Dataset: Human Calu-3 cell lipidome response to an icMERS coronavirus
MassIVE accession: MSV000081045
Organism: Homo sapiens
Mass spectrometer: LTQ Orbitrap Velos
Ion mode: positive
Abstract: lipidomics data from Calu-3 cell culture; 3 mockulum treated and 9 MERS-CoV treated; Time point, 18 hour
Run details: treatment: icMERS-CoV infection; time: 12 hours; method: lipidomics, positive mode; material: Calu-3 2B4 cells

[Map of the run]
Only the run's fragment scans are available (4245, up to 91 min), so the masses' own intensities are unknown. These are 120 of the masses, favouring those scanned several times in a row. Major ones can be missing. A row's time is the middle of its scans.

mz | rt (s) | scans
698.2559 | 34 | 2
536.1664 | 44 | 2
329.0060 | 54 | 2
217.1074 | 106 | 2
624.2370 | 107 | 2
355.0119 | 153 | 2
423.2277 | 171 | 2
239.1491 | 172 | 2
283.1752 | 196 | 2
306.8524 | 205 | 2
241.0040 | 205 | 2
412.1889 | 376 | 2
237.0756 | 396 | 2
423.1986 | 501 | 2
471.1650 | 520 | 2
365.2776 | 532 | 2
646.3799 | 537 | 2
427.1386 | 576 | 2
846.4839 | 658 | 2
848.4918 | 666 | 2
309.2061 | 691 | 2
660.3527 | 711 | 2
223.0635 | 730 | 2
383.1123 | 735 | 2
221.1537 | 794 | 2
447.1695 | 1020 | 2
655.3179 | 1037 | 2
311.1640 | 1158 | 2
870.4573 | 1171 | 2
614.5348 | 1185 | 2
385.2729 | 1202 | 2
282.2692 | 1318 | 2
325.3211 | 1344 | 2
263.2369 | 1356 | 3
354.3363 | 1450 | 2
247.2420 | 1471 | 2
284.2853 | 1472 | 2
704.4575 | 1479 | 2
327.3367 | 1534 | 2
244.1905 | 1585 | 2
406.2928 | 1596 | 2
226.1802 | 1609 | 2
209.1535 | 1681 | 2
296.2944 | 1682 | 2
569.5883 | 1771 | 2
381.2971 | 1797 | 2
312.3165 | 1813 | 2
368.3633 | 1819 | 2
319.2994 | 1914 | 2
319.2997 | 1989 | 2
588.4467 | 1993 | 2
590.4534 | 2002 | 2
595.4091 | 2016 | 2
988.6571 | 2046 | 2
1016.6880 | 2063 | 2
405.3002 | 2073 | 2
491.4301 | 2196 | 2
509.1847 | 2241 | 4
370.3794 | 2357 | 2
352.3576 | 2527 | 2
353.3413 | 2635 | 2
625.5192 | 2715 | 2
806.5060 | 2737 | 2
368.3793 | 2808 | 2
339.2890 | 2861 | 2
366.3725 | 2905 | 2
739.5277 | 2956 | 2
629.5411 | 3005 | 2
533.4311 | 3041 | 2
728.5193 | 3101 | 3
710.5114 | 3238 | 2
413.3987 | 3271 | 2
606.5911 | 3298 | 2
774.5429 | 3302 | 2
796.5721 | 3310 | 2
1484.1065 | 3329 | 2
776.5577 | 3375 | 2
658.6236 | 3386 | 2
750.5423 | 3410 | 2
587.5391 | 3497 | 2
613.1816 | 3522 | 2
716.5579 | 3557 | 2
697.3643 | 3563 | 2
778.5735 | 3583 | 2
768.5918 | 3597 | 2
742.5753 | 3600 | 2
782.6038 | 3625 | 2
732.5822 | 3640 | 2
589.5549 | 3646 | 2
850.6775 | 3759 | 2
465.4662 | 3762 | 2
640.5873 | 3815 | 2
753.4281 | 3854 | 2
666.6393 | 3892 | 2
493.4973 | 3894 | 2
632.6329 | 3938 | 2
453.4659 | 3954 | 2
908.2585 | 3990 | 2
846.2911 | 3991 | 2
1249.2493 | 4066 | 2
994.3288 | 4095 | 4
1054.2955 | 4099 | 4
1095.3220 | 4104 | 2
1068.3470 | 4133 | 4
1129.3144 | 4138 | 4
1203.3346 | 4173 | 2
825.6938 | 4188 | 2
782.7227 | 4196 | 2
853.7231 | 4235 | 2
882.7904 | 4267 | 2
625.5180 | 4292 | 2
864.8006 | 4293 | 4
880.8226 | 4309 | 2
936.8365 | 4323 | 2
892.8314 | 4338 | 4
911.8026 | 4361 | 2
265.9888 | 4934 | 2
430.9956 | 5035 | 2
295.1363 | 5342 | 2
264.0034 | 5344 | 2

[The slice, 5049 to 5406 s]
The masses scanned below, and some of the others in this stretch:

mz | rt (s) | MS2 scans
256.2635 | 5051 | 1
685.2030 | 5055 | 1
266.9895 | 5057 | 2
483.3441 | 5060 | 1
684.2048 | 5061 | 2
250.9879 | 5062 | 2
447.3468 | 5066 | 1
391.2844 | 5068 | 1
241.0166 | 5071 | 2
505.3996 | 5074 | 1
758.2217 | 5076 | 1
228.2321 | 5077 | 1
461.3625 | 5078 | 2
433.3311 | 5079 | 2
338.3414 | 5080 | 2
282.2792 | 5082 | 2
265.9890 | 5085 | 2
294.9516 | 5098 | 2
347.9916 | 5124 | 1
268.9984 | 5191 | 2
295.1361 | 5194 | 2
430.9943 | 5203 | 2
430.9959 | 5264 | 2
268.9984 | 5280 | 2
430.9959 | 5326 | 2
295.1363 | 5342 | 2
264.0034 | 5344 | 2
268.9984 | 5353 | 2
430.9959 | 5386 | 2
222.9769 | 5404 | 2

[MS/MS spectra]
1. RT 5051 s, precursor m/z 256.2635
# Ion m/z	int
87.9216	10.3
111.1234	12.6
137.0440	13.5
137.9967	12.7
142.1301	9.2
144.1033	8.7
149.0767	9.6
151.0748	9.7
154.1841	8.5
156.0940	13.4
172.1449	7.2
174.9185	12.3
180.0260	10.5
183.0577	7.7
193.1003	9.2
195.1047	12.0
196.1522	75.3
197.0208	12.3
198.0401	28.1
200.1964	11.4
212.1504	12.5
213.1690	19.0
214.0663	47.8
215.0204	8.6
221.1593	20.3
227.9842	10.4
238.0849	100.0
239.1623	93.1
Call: Best ion formula, uncertain: C16H34NO+. This scan alone may not settle the call.

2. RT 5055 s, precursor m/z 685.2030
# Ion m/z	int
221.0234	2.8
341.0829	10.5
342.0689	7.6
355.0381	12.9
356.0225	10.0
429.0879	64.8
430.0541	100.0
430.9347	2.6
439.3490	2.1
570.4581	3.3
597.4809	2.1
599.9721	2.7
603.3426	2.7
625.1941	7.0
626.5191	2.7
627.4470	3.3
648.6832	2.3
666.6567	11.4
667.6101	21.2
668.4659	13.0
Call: Formula candidates: C36H33N2O12+, score 0.19.

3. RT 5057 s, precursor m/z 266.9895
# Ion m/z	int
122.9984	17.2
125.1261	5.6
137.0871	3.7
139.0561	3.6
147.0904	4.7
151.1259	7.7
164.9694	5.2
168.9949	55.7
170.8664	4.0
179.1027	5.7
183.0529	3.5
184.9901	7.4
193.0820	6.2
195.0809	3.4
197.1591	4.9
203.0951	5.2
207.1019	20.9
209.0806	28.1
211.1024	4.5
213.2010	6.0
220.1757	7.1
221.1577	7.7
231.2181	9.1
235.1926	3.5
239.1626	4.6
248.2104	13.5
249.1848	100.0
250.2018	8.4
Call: Likely inorganic or metal-containing ion. This scan alone may not settle the call.

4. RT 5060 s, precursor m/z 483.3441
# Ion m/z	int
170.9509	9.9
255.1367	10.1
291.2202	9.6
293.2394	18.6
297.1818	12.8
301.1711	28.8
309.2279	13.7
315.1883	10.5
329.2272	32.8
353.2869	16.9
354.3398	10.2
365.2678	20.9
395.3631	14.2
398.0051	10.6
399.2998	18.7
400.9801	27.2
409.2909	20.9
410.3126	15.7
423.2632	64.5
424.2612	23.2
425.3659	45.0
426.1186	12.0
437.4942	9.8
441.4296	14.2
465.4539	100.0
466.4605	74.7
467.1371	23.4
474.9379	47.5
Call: Best ion formula, uncertain: C29H48NaO4+. This ion alone may not settle the call.

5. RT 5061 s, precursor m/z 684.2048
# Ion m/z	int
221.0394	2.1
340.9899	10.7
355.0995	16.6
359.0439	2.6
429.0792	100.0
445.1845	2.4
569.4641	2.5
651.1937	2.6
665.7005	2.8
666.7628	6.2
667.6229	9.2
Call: Likely siloxane background ion. This scan alone may not settle the call.

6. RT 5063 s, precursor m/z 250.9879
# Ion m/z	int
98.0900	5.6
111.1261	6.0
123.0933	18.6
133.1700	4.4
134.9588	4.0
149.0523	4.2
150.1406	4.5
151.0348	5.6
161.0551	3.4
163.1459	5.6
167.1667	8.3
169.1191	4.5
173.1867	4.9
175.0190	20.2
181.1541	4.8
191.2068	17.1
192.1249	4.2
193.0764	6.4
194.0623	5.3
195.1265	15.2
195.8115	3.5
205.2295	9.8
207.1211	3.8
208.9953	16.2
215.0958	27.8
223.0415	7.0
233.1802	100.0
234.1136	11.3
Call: Likely inorganic or metal-containing ion. This scan alone may not settle the call.

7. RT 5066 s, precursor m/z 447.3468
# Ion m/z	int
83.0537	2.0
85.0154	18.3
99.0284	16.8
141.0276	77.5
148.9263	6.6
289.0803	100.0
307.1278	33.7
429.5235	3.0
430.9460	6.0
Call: Best ion formula, uncertain: C28H47O4+. This scan alone may not settle the call. Much of the strong signal is not assigned to this ion.

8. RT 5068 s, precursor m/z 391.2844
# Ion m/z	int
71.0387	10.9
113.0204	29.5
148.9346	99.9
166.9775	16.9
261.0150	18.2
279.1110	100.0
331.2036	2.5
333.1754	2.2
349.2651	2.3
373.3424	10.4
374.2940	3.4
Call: Best ion formula, uncertain: C24H39O4+. This scan alone may not settle the call. Much of the strong signal is not assigned to this ion.

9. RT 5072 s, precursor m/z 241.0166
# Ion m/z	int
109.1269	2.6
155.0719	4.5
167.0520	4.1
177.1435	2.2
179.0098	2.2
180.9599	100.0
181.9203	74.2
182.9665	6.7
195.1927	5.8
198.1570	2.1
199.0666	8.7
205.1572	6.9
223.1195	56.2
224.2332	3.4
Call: Likely inorganic or metal-containing ion. This scan alone may not settle the call.

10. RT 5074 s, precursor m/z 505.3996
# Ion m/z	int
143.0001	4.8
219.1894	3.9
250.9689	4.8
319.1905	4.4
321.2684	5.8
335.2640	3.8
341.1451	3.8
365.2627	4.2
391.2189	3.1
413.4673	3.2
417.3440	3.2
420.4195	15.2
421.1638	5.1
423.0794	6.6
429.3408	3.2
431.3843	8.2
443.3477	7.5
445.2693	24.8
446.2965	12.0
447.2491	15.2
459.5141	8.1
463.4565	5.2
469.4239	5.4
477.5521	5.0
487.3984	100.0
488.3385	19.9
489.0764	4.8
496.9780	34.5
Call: Best ion formula, uncertain: C30H53N2O4+. Much of the strong signal is not assigned to this ion.

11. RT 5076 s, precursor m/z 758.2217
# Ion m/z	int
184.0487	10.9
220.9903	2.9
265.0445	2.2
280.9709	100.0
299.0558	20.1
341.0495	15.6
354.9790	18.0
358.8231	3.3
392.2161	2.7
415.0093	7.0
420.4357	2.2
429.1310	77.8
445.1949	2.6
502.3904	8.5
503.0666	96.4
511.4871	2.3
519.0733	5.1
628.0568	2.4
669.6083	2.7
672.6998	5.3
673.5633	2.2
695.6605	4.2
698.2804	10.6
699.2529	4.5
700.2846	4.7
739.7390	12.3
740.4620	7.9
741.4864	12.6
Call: Likely siloxane background ion. This scan alone may not settle the call.

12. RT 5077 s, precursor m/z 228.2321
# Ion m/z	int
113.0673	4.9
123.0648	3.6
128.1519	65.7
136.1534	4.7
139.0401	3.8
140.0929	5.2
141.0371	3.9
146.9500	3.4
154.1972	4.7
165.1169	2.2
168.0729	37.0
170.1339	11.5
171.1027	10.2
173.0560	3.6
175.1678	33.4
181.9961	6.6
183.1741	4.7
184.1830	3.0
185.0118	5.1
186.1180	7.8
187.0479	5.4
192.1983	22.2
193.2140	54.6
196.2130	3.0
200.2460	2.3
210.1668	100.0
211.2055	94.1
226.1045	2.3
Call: Neutral losses: NH3 to 211.2055. Best ion formula, uncertain: C14H30NO+. Much of the strong signal is not assigned to this ion.

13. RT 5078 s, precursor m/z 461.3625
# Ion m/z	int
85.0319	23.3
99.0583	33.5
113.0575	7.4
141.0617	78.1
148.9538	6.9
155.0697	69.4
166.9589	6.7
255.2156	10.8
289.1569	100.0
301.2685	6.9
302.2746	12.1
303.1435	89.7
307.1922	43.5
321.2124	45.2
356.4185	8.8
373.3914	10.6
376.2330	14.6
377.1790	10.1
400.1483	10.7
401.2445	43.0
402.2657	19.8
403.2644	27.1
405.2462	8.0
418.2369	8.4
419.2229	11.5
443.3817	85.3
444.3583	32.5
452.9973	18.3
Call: Best ion formula, uncertain: C29H49O4+. This scan alone may not settle the call. Much of the strong signal is not assigned to this ion.

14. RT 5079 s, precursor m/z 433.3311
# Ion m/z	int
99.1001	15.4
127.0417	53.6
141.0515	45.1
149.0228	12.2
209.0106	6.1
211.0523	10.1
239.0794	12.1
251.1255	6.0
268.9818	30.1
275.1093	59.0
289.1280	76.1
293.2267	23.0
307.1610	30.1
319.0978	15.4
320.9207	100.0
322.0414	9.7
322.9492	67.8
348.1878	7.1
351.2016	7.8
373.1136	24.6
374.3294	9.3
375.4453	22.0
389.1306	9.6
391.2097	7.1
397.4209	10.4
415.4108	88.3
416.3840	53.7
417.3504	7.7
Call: Best ion formula, uncertain: C27H45O4+. This scan alone may not settle the call. Much of the strong signal is not assigned to this ion.

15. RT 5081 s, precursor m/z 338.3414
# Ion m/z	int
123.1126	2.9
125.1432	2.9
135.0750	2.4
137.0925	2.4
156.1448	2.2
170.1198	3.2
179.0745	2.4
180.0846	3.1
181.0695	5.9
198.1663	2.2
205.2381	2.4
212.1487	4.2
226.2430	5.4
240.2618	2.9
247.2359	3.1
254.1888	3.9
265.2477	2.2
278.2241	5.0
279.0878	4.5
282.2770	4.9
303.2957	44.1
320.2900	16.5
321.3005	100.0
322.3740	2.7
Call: The ion is C22H44NO+. This scan alone may not settle the call.

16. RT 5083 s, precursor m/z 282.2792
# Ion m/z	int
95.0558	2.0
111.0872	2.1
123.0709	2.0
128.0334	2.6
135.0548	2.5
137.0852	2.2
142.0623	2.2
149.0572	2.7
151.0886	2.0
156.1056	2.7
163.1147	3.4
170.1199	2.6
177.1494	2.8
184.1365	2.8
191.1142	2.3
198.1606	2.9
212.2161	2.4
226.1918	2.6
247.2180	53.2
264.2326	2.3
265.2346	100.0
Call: The ion is C18H36NO+. This scan alone may not settle the call. Much of the strong signal is not assigned to this ion.

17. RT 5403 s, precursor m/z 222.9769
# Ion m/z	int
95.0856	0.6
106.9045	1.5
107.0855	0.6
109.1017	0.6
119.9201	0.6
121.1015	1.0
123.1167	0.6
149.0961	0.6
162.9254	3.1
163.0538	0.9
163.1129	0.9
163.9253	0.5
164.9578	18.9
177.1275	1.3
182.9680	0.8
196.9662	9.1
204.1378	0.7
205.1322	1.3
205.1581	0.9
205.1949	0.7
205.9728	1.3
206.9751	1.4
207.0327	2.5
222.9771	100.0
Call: Likely inorganic or metal-containing ion.

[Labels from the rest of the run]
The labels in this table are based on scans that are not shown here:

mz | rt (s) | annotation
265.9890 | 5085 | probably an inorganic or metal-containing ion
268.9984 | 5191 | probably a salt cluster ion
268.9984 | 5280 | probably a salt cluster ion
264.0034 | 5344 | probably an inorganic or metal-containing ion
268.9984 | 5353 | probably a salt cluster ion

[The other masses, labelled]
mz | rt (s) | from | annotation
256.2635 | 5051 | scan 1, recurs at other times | tentatively C16H34NO+ (perhaps background, or a peak's tail)
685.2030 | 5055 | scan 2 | no label
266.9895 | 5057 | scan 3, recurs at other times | probably an inorganic or metal-containing ion (perhaps background, or a peak's tail)
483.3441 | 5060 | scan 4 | tentatively C29H48NaO4+
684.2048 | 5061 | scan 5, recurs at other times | probably a siloxane background ion (perhaps background, or a peak's tail)
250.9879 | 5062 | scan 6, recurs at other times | probably an inorganic or metal-containing ion (perhaps background, or a peak's tail)
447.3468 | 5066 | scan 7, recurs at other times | tentatively C28H47O4+ (the spectrum may be mixed) (perhaps background, or a peak's tail)
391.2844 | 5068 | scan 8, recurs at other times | tentatively C24H39O4+ (the spectrum may be mixed) (perhaps background, or a peak's tail)
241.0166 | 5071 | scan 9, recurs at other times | probably an inorganic or metal-containing ion (perhaps background, or a peak's tail)
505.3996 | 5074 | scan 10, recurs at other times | tentatively C30H53N2O4+ (the spectrum may be mixed) (perhaps background, or a peak's tail)
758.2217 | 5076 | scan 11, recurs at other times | probably a siloxane background ion (perhaps background, or a peak's tail)
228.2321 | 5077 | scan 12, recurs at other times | tentatively C14H30NO+ (the spectrum may be mixed) (perhaps background, or a peak's tail)
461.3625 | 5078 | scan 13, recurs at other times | tentatively C29H49O4+ (the spectrum may be mixed) (perhaps background, or a peak's tail)
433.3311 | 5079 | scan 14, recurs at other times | tentatively C27H45O4+ (the spectrum may be mixed) (perhaps background, or a peak's tail)
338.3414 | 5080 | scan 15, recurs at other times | probably C22H44NO+ (perhaps background, or a peak's tail)
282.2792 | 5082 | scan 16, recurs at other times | probably C18H36NO+ (the spectrum may be mixed) (perhaps background, or a peak's tail)
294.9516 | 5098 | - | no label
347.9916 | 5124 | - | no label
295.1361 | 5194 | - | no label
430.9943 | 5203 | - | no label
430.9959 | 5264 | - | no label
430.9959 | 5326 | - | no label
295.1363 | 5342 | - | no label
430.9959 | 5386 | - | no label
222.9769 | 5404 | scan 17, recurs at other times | probably an inorganic or metal-containing ion (perhaps background, or a peak's tail)